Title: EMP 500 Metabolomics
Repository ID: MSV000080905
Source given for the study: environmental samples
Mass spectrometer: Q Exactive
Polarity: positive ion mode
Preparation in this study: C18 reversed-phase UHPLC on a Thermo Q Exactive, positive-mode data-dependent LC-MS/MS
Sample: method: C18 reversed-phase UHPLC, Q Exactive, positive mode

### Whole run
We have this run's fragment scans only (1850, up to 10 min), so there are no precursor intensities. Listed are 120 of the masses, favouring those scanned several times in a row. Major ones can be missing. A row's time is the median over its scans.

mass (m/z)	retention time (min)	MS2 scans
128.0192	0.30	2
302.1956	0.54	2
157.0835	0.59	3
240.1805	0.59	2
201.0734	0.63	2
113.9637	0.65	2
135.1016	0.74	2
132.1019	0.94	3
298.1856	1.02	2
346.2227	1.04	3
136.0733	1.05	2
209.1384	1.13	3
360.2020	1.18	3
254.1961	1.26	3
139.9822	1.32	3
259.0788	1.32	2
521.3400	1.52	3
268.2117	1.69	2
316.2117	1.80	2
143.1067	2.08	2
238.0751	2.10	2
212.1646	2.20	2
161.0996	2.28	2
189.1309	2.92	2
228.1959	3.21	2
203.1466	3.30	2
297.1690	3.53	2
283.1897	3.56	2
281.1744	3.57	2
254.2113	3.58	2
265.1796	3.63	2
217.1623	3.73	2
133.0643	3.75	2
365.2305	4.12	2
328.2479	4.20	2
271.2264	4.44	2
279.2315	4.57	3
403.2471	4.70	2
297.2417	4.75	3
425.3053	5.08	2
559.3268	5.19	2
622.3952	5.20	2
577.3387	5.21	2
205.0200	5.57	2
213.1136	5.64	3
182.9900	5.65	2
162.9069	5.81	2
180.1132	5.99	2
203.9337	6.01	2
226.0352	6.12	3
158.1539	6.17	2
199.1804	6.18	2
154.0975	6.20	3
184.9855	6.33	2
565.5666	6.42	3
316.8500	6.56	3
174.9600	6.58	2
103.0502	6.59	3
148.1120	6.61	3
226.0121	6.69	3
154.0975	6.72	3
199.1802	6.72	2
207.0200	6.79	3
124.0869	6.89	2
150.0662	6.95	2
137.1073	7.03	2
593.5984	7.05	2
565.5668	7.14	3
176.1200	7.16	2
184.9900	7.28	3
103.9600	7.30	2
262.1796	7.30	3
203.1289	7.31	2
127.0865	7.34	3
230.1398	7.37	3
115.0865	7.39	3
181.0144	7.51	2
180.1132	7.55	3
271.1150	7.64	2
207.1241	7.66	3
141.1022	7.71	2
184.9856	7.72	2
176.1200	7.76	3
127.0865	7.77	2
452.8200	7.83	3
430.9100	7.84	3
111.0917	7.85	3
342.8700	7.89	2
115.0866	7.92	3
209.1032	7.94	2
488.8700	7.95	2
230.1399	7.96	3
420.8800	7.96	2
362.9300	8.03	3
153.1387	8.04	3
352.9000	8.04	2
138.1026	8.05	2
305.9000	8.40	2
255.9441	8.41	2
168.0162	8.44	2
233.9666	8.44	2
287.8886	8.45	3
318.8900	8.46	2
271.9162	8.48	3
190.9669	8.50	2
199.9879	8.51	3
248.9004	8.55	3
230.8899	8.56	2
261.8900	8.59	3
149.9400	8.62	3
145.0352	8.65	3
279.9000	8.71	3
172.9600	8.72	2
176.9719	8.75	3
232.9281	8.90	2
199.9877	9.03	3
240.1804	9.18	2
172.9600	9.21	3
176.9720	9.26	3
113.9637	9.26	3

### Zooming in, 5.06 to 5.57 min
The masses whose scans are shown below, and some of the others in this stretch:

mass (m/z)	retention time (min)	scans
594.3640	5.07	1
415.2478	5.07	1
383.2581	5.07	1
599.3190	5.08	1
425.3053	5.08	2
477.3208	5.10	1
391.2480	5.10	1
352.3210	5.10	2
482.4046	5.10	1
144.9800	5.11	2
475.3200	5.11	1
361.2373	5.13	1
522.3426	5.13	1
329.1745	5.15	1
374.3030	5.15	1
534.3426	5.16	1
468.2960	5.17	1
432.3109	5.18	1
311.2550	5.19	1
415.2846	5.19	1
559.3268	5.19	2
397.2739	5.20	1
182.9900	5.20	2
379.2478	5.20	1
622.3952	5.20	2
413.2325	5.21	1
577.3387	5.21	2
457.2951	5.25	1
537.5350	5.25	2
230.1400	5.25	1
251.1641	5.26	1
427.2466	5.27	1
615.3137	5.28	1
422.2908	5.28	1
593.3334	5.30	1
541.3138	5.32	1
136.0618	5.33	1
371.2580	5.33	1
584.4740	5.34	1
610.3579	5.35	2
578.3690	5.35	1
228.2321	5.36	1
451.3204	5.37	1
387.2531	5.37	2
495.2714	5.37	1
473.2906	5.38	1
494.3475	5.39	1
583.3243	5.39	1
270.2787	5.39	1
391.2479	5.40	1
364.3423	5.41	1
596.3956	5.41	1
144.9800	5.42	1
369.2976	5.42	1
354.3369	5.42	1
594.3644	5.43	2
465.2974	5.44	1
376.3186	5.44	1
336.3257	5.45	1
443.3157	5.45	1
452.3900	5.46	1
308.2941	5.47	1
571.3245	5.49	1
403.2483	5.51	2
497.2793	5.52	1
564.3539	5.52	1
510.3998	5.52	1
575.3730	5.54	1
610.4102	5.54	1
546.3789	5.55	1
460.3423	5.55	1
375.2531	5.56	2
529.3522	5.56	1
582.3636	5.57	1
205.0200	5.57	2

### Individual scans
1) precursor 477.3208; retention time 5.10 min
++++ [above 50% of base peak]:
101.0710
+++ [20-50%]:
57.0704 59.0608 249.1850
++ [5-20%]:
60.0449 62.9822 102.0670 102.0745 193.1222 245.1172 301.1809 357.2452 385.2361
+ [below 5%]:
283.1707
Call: Ion formula probably C28H45O6+. A better scan would help confirm this. Some main peaks are unassigned, so the spectrum may be mixed.

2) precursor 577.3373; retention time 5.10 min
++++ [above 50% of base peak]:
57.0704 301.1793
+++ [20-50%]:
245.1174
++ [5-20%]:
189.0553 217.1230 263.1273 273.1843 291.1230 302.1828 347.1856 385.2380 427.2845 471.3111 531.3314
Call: C32H49O9+; most likely C32H48O9 as [M+H]+. No structure assigned. (p = 0.86).
Fragment ions: m/z 57.0704 C4H9+ | m/z 189.0553 C11H9O3+ | m/z 217.1230 C14H17O2+ | m/z 245.1174 C15H17O3+ | m/z 263.1273 C15H19O4+ | m/z 273.1843 C18H25O2+ | m/z 291.1230 C16H19O5+ | m/z 301.1793 C19H25O3+ | m/z 347.1856 C20H27O5+ | m/z 385.2380 C24H33O4+ | m/z 427.2845 C27H39O4+ | m/z 471.3111 C29H43O5+ | m/z 531.3314 C31H47O7+ (CH2O2 lost)

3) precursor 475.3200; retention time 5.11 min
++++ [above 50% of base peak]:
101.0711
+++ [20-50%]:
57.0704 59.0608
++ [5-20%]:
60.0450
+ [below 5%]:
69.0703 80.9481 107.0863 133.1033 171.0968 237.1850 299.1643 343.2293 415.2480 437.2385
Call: Tentative formulas, best first: C24H47N2O5S+, score 0.28. Fragments with one fitting formula: 101.0711 C4H9N2O+, 60.0450 C2H6NO+, 59.0608 C2H7N2+, 57.0704 C4H9+.

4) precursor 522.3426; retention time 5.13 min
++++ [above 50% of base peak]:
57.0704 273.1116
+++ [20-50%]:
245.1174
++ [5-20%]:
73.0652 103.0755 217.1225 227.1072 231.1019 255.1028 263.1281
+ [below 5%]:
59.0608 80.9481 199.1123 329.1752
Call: C29H48NO7+; most likely C29H44O7 as [M+NH4]+. No structure assigned. (p = 0.80).
Fragment ions: m/z 57.0704 C4H9+ | m/z 73.0652 C4H9O+ | m/z 103.0755 C5H11O2+ | m/z 199.1123 C14H15O+ | m/z 217.1225 C14H17O2+ | m/z 227.1072 C15H15O2+ | m/z 231.1019 C14H15O3+ | m/z 245.1174 C15H17O3+ | m/z 255.1028 C16H15O3+ | m/z 263.1281 C15H19O4+ | m/z 273.1116 C16H17O4+

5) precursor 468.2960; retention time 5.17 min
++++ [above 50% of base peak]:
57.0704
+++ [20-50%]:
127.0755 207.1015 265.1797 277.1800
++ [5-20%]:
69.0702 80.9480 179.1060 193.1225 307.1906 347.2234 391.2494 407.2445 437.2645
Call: C25H42NO7+; most likely C25H38O7 as [M+NH4]+. No structure assigned. (p = 0.83).
Fragment ions: m/z 57.0704 C4H9+ | m/z 69.0702 C5H9+ | m/z 127.0755 C7H11O2+ | m/z 179.1060 C11H15O2+ | m/z 193.1225 C12H17O2+ | m/z 207.1015 C12H15O3+ | m/z 265.1797 C16H25O3+ | m/z 277.1800 C17H25O3+ | m/z 307.1906 C18H27O4+ | m/z 347.2234 C21H31O4+ | m/z 391.2494 C23H35O5+ (C2H7NO2 lost) | m/z 407.2445 C23H35O6+ (C2H7NO lost)

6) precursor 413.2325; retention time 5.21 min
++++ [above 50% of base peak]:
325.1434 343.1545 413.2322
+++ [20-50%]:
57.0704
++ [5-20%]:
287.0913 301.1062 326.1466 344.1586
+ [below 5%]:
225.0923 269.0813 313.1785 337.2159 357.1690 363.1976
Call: C25H33O5+; most likely C25H32O5 as [M+H]+. No structure assigned. (p = 0.76).
Fragment ions: m/z 57.0704 C4H9+ | m/z 287.0913 C16H15O5+ | m/z 301.1062 C17H17O5+ | m/z 313.1785 C20H25O3+ | m/z 325.1434 C20H21O4+ (C5H12O lost) | m/z 343.1545 C20H23O5+ (C5H10 lost) | m/z 357.1690 C21H25O5+ (C4H8 lost) | m/z 413.2322 C25H33O5+ precursor

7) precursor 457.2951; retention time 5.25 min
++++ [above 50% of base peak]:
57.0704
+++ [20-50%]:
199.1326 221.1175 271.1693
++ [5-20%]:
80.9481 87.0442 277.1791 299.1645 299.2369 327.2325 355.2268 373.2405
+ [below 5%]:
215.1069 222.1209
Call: Ion formula probably C28H41O5+. (p = 0.63).
Fragment ions: m/z 57.0704 C4H9+ | m/z 87.0442 C4H7O2+ | m/z 199.1326 C11H19O3+ | m/z 215.1069 C14H15O2+ | m/z 221.1175 C13H17O3+ | m/z 271.1693 C18H23O2+ | m/z 277.1791 C17H25O3+ | m/z 299.1645 C19H23O3+ | m/z 299.2369 C21H31O+ | m/z 327.2325 C22H31O2+ | m/z 355.2268 C23H31O3+

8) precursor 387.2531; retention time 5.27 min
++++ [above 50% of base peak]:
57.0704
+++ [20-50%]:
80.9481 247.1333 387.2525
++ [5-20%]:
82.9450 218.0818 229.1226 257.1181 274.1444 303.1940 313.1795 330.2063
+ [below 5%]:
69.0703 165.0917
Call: C24H35O4+; most likely C24H34O4 as [M+H]+. No structure assigned. (p = 0.84).
Fragment ions: m/z 57.0704 C4H9+ | m/z 69.0703 C5H9+ | m/z 165.0917 C10H13O2+ | m/z 229.1226 C15H17O2+ | m/z 247.1333 C15H19O3+ | m/z 257.1181 C16H17O3+ | m/z 313.1795 C20H25O3+ (C4H10O lost) | m/z 387.2525 C24H35O4+ precursor

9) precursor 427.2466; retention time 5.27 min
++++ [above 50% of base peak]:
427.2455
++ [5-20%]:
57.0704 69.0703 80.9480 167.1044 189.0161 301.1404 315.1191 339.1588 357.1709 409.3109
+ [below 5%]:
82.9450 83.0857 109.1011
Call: C24H36NaO5+; most likely C24H36O5 as [M+Na]+. No structure assigned. (p = 0.86). Class: Benzene and substituted derivatives. A better scan would help confirm this.
Fragment ions: m/z 57.0704 C4H9+ | m/z 69.0703 C5H9+ | m/z 83.0857 C6H11+ | m/z 109.1011 C8H13+ | m/z 167.1044 C8H16NaO2+ | m/z 189.0161 C8H6NaO4+ | m/z 301.1404 C16H22NaO4+ | m/z 315.1191 C16H20NaO5+ | m/z 339.1588 C19H24NaO4+ (C5H12O lost) | m/z 427.2455 C24H36NaO5+ precursor
Structure candidates for C24H36O5 [M+Na]+, most likely first: CCCCC(CC)COC(=O)c1ccccc1C(=O)OCC(CC)CCC(C)=O (in silico) (11%) | 2-O-octanoyl 1-O-octyl benzene-1,2-dicarboxylate, CCCCCCCCOC(=O)c1ccccc1C(=O)OC(=O)CCCCCCC (9%) | something else (80%)

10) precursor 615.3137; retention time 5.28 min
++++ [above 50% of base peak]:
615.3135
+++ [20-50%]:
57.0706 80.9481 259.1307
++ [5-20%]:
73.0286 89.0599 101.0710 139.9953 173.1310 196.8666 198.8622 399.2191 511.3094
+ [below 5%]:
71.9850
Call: Ion formula probably C32H48NaO10+. (p = 0.69).
Fragment ions: m/z 57.0706 C4H9+ | m/z 73.0286 C3H5O2+ | m/z 89.0599 C4H9O2+ | m/z 259.1307 C14H20NaO3+ | m/z 399.2191 C24H31O5+ | m/z 615.3135 C32H48NaO10+ precursor

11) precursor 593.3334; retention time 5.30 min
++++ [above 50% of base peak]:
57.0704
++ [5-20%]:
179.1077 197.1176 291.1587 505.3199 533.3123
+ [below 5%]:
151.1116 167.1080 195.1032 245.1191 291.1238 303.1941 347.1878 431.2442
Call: Ion formula probably C32H49O10+. This ion alone may not settle the call. (p = 0.54).
Fragment ions: m/z 57.0704 C4H9+ | m/z 179.1077 C11H15O2+ | m/z 197.1176 C11H17O3+ | m/z 291.1238 C16H19O5+ | m/z 291.1587 C17H23O4+ | m/z 533.3123 C30H45O8+ (C2H4O2 lost)

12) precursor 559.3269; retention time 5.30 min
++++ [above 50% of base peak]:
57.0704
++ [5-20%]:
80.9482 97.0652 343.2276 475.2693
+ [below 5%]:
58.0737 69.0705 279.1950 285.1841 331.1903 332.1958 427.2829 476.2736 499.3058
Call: Ion formula probably C32H47O8+. (p = 0.63).
Fragment ions: m/z 57.0704 C4H9+ | m/z 97.0652 C6H9O+ | m/z 343.2276 C22H31O3+ | m/z 475.2693 C27H39O7+ (C5H8O lost)

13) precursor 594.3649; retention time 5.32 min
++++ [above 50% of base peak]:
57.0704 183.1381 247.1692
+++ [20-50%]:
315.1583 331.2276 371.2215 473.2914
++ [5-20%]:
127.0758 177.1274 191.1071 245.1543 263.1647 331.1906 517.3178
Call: C32H52NO9+; most likely C32H48O9 as [M+NH4]+. No structure assigned. (p = 0.87).
Fragment ions: m/z 57.0704 C4H9+ | m/z 127.0758 C7H11O2+ | m/z 177.1274 C12H17O+ | m/z 183.1381 C11H19O2+ | m/z 191.1071 C12H15O2+ | m/z 245.1543 C16H21O2+ | m/z 247.1692 C16H23O2+ | m/z 263.1647 C16H23O3+ | m/z 315.1583 C19H23O4+ | m/z 331.1906 C20H27O4+ | m/z 331.2276 C21H31O3+ | m/z 371.2215 C23H31O4+ | m/z 473.2914 C28H41O6+ | m/z 517.3178 C30H45O7+ (C2H7NO2 lost)

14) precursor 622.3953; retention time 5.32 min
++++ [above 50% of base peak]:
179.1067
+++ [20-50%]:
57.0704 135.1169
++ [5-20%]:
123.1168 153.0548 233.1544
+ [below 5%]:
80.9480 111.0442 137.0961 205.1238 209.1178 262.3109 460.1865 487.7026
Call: Tentative formulas, best first: C34H56NO9+, score 0.66. If C34H56NO9+: peaks explained: 233.1544 C15H21O2+, 209.1178 C12H17O3+, 179.1067 C11H15O2+, 153.0548 C8H9O3+, 135.1169 C10H15+, 123.1168 C9H15+, 57.0704 C4H9+.

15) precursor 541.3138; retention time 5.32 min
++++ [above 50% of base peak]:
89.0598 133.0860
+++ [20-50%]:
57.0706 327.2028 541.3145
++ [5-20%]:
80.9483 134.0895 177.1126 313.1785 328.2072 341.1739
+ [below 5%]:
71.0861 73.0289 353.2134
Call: Fragments with one fitting formula: 89.0598 C4H9O2+, 57.0706 C4H9+. Often a marker: 89.0598 (polyethylene glycol unit); isomers are possible.

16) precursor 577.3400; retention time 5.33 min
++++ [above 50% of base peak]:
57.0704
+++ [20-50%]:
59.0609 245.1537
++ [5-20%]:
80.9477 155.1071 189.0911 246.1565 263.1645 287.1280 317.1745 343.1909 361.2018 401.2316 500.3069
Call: Fragments with one fitting formula: 155.1071 C9H15O2+, 59.0609 C2H7N2+, 57.0704 C4H9+.

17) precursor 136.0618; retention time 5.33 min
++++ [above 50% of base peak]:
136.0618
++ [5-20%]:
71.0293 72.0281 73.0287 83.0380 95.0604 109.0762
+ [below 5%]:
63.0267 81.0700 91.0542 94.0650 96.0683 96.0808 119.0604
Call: The ion is C5H6N5+.

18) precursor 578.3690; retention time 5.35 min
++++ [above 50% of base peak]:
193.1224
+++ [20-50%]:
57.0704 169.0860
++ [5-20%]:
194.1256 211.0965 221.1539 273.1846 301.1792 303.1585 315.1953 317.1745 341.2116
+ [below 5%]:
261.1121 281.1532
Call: C32H52NO8+; most likely C32H48O8 as [M+NH4]+. No structure assigned. (p = 0.78).
Fragment ions: m/z 57.0704 C4H9+ | m/z 169.0860 C9H13O3+ | m/z 193.1224 C12H17O2+ | m/z 211.0965 C11H15O4+ | m/z 221.1539 C14H21O2+ | m/z 273.1846 C18H25O2+ | m/z 301.1792 C19H25O3+ | m/z 303.1585 C18H23O4+ | m/z 315.1953 C20H27O3+ | m/z 317.1745 C19H25O4+ | m/z 341.2116 C22H29O3+

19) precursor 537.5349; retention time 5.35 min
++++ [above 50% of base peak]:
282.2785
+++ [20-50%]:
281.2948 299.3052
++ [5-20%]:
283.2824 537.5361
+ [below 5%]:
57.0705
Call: [M+H]+ of C34H68N2O2; a weak lead is N-[2-(hexadecanoylamino)ethyl]hexadecanamide, CCCCCCCCCCCCCCCC(=O)NCCNC(=O)CCCCCCCCCCCCCCC or something close to it. (p = 0.68).
Fragment ions: m/z 281.2948 C18H37N2+ | m/z 282.2785 C18H36NO+ | m/z 299.3052 C18H39N2O+ | m/z 537.5361 C34H69N2O2+ precursor

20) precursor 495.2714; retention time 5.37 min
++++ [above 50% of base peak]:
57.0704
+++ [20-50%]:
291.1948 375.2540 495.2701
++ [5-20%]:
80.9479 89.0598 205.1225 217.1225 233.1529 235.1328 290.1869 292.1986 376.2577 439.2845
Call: Tentative formulas, best first: C28H40NaO6+, score 0.09. Fragments with one fitting formula: 89.0598 C4H9O2+, 57.0704 C4H9+.

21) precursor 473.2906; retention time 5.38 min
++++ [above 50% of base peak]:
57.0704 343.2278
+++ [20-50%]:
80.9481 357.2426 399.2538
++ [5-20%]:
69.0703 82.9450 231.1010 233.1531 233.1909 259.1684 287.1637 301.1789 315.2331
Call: Ion formula probably C28H41O6+. A better scan would help confirm this. (p = 0.55).
Fragment ions: m/z 57.0704 C4H9+ | m/z 69.0703 C5H9+ | m/z 231.1010 C14H15O3+ | m/z 233.1531 C15H21O2+ | m/z 233.1909 C16H25O+ | m/z 259.1684 C17H23O2+ | m/z 287.1637 C18H23O3+ | m/z 301.1789 C19H25O3+ | m/z 315.2331 C21H31O2+ | m/z 343.2278 C22H31O3+ | m/z 357.2426 C23H33O3+ | m/z 399.2538 C25H35O4+ (C3H6O2 lost)

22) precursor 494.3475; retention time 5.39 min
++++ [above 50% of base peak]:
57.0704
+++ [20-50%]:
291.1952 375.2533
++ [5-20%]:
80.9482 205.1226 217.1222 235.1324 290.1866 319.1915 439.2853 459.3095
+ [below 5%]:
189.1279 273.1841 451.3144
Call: Tentative formulas, best first: C28H48NO6+, score 0.80. If right, neutral C28H47NO6, [M+H]+. If C28H48NO6+: peaks explained: 459.3095 C28H43O5+, 375.2533 C23H35O4+, 319.1915 C19H27O4+, 291.1952 C18H27O3+, 235.1324 C14H19O3+, 217.1222 C14H17O2+, 205.1226 C13H17O2+, 57.0704 C4H9+.

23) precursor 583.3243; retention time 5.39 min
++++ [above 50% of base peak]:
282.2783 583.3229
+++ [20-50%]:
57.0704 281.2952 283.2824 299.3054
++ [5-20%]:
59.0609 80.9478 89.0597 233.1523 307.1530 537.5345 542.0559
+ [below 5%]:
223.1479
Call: Appears at about the same time as scan 18, and together they fit one molecule, C32H48O8, as [M+NH4]+ there and [M+Na]+ here. The ion is then C32H48NaO8+.

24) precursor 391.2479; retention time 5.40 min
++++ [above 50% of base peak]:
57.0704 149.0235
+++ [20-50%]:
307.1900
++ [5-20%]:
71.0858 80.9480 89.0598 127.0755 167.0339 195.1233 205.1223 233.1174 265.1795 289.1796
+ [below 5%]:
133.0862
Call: C23H35O5+; most likely C23H34O5 as [M+H]+. No structure assigned. (p = 0.85).
Fragment ions: m/z 57.0704 C4H9+ | m/z 71.0858 C5H11+ | m/z 127.0755 C7H11O2+ | m/z 149.0235 C8H5O3+ | m/z 167.0339 C8H7O4+ | m/z 195.1233 C8H19O5+ | m/z 205.1223 C13H17O2+ | m/z 233.1174 C14H17O3+ | m/z 265.1795 C16H25O3+ | m/z 289.1796 C18H25O3+ | m/z 307.1900 C18H27O4+ (C5H8O lost)

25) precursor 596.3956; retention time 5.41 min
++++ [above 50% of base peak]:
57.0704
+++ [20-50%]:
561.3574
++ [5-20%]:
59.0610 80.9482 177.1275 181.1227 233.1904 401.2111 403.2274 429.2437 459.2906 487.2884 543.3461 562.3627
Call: Neutral losses: H2O + NH3 to 561.3574. Fragments with one fitting formula: 59.0610 C2H7N2+, 57.0704 C4H9+.

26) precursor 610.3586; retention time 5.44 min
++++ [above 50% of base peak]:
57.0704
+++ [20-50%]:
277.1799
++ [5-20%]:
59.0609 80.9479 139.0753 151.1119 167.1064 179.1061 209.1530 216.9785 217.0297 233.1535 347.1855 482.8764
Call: C32H52NO10+; most likely C32H48O10 as [M+NH4]+. No structure assigned. A better scan would help confirm this. (p = 0.75).
Fragment ions: m/z 57.0704 C4H9+ | m/z 139.0753 C8H11O2+ | m/z 151.1119 C10H15O+ | m/z 167.1064 C10H15O2+ | m/z 179.1061 C11H15O2+ | m/z 209.1530 C13H21O2+ | m/z 233.1535 C15H21O2+ | m/z 277.1799 C17H25O3+ | m/z 347.1855 C20H27O5+

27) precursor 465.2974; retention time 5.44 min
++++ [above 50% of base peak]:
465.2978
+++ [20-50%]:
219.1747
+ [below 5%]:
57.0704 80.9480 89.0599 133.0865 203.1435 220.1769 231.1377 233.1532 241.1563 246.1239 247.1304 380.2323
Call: Ion formula probably C28H42NaO4+. (p = 0.62).
Fragment ions: m/z 57.0704 C4H9+ | m/z 203.1435 C14H19O+ | m/z 219.1747 C15H23O+ | m/z 247.1304 C13H20NaO3+ | m/z 465.2978 C28H42NaO4+ precursor

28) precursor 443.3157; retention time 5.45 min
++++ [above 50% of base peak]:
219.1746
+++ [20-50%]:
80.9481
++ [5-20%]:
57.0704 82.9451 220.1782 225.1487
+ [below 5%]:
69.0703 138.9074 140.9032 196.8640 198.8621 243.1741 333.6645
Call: C28H43O4+; most likely C28H42O4 as [M+H]+. No structure assigned. A better scan would help confirm this. (p = 0.74).
Fragment ions: m/z 57.0704 C4H9+ | m/z 219.1746 C15H23O+ | m/z 225.1487 C13H21O3+

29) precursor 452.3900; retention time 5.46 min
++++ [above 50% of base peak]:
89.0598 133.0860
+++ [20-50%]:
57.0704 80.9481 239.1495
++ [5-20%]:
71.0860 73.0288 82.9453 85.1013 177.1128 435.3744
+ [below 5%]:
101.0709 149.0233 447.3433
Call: Fragments with one fitting formula: 89.0598 C4H9O2+, 85.1013 C6H13+, 73.0288 C3H5O2+, 71.0860 C5H11+, 57.0704 C4H9+. Often a marker: 89.0598 (polyethylene glycol unit); isomers are possible.

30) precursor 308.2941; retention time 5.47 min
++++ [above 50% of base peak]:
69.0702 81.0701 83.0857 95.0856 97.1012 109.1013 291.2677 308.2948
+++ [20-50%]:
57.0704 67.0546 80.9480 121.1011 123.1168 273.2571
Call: C20H38NO+; most likely C20H37NO as [M+H]+. No structure assigned. (p = 0.75).
Fragment ions: m/z 57.0704 C4H9+ | m/z 67.0546 C5H7+ | m/z 69.0702 C5H9+ | m/z 81.0701 C6H9+ | m/z 83.0857 C6H11+ | m/z 95.0856 C7H11+ | m/z 97.1012 C7H13+ | m/z 109.1013 C8H13+ | m/z 121.1011 C9H13+ | m/z 123.1168 C9H15+ | m/z 273.2571 C20H33+ (H2O + NH3 lost) | m/z 291.2677 C20H35O+ (NH3 lost) | m/z 308.2948 C20H38NO+ precursor

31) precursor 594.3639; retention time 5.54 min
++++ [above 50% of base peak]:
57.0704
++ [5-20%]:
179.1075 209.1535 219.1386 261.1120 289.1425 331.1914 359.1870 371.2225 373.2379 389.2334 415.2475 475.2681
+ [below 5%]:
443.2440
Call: C32H52NO9+; most likely C32H48O9 as [M+NH4]+. No structure assigned. A better scan would help confirm this. (p = 0.90).
Fragment ions: m/z 57.0704 C4H9+ | m/z 179.1075 C11H15O2+ | m/z 209.1535 C13H21O2+ | m/z 219.1386 C14H19O2+ | m/z 261.1120 C15H17O4+ | m/z 289.1425 C17H21O4+ | m/z 331.1914 C20H27O4+ | m/z 359.1870 C21H27O5+ | m/z 371.2225 C23H31O4+ | m/z 373.2379 C23H33O4+ | m/z 389.2334 C23H33O5+ | m/z 415.2475 C25H35O5+ | m/z 475.2681 C27H39O7+

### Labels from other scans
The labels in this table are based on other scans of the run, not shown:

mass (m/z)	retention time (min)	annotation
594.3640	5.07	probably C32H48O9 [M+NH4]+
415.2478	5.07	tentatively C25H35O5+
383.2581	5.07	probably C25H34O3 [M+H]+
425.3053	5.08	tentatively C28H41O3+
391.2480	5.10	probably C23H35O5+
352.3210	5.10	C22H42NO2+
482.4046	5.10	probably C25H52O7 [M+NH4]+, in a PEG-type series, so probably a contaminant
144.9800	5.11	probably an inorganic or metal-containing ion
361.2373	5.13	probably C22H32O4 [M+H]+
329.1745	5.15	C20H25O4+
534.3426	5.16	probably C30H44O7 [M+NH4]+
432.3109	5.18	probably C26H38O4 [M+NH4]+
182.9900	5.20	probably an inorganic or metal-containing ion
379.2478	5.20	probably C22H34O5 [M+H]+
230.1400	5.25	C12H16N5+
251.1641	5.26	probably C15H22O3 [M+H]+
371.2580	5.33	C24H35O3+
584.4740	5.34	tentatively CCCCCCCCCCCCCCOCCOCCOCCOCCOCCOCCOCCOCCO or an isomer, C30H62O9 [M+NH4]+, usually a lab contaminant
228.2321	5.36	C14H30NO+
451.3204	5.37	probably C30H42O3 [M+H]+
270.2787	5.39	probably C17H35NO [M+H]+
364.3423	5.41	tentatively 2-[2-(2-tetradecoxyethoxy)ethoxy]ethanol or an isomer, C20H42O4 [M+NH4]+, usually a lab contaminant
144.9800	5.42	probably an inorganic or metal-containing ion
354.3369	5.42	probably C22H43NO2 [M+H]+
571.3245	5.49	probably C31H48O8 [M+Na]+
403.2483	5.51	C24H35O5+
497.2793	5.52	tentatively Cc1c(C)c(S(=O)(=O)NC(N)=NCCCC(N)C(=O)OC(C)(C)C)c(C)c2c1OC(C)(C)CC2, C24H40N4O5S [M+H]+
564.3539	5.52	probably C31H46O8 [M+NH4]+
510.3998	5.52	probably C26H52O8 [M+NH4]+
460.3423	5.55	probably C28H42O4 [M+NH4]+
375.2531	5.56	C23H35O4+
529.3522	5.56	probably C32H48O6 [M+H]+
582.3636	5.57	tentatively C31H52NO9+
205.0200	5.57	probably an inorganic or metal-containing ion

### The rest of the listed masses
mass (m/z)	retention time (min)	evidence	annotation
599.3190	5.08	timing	probably [M+Na]+ of the molecule that gives 594.3640 (C32H48O9)
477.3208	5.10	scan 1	tentatively C28H45O6+ (the spectrum may be mixed)
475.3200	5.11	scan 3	no label
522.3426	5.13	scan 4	probably C29H44O7 [M+NH4]+
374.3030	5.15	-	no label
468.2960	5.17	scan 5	probably C25H38O7 [M+NH4]+
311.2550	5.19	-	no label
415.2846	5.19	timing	probably [M+H]+ of the molecule that gives 432.3109 (C26H38O4)
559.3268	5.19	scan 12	tentatively C32H47O8+
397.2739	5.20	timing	probably [M+H-H2O]+ of the molecule that gives 432.3109 (C26H38O4)
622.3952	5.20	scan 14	no label
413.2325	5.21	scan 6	probably C25H32O5 [M+H]+
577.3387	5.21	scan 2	probably C32H48O9 [M+H]+
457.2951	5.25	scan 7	tentatively C28H41O5+
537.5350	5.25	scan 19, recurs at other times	tentatively N-[2-(hexadecanoylamino)ethyl]hexadecanamide or an isomer, C34H68N2O2 [M+H]+, usually a lab contaminant (perhaps background, or a peak's tail)
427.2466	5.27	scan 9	probably C24H36O5 [M+Na]+
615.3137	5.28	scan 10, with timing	probably [M+Na]+ of the molecule that gives 610.3579 (C32H48O10)
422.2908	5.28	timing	probably [M+NH4]+ of the molecule that gives 427.2466 (C24H36O5)
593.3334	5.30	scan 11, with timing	probably [M+H]+ of the molecule that gives 610.3579 (C32H48O10)
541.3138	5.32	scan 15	no label
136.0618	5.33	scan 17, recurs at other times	probably C5H6N5+ (perhaps background, or a peak's tail)
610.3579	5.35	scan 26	probably C32H48O10 [M+NH4]+
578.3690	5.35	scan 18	probably C32H48O8 [M+NH4]+
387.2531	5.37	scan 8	probably C24H34O4 [M+H]+
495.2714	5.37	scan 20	no label
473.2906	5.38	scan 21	tentatively C28H41O6+
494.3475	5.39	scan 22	no label
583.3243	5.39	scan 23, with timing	probably [M+Na]+ of the molecule that gives 578.3690 (C32H48O8)
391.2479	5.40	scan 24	probably C23H34O5 [M+H]+
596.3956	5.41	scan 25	no label
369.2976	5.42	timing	probably [M+Na]+ of the molecule that gives 364.3423 (tentatively 2-[2-(2-tetradecoxyethoxy)ethoxy]ethanol or an isomer), usually a lab contaminant
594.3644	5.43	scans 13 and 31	probably C32H48O9 [M+NH4]+
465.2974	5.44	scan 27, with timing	probably [M+Na]+ of the molecule that gives 443.3157 (C28H42O4)
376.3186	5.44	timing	probably [M+Na]+ of the molecule that gives 354.3369 (C22H43NO2)
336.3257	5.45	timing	probably [M+H-H2O]+ of the molecule that gives 354.3369 (C22H43NO2)
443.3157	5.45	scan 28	probably C28H42O4 [M+H]+
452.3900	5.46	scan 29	no label
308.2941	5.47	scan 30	probably C20H37NO [M+H]+
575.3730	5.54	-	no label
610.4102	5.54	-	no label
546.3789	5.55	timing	probably [M+NH4]+ of the molecule that gives 529.3522 (C32H48O6)

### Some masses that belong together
- At 5.07 min, 2 masses probably come from one molecule, C32H48O9: 594.3640 [M+NH4]+ and 599.3190 [M+Na]+.
- At 5.18 min, 3 masses probably come from one molecule, C26H38O4: 432.3109 [M+NH4]+, 415.2846 [M+H]+ and 397.2739 [M+H-H2O]+.
- At 5.27 min, 2 masses probably come from one molecule, C24H36O5: 427.2466 [M+Na]+ and 422.2908 [M+NH4]+.
- At 5.35 min, 3 masses probably come from one molecule, C32H48O10: 610.3579 [M+NH4]+, 593.3334 [M+H]+ and 615.3137 [M+Na]+.
- At 5.35 min, 2 masses probably come from one molecule, C32H48O8: 578.3690 [M+NH4]+ and 583.3243 [M+Na]+.
- At 5.41 min, 2 masses probably come from one molecule, tentatively 2-[2-(2-tetradecoxyethoxy)ethoxy]ethanol or an isomer (C20H42O4), usually a lab contaminant: 364.3423 [M+NH4]+ and 369.2976 [M+Na]+.
- At 5.42 min, 3 masses probably come from one molecule, C22H43NO2: 354.3369 [M+H]+, 376.3186 [M+Na]+ and 336.3257 [M+H-H2O]+.
- At 5.45 min, 2 masses probably come from one molecule, C28H42O4: 443.3157 [M+H]+ and 465.2974 [M+Na]+.
- At 5.56 min, 2 masses probably come from one molecule, C32H48O6: 529.3522 [M+H]+ and 546.3789 [M+NH4]+.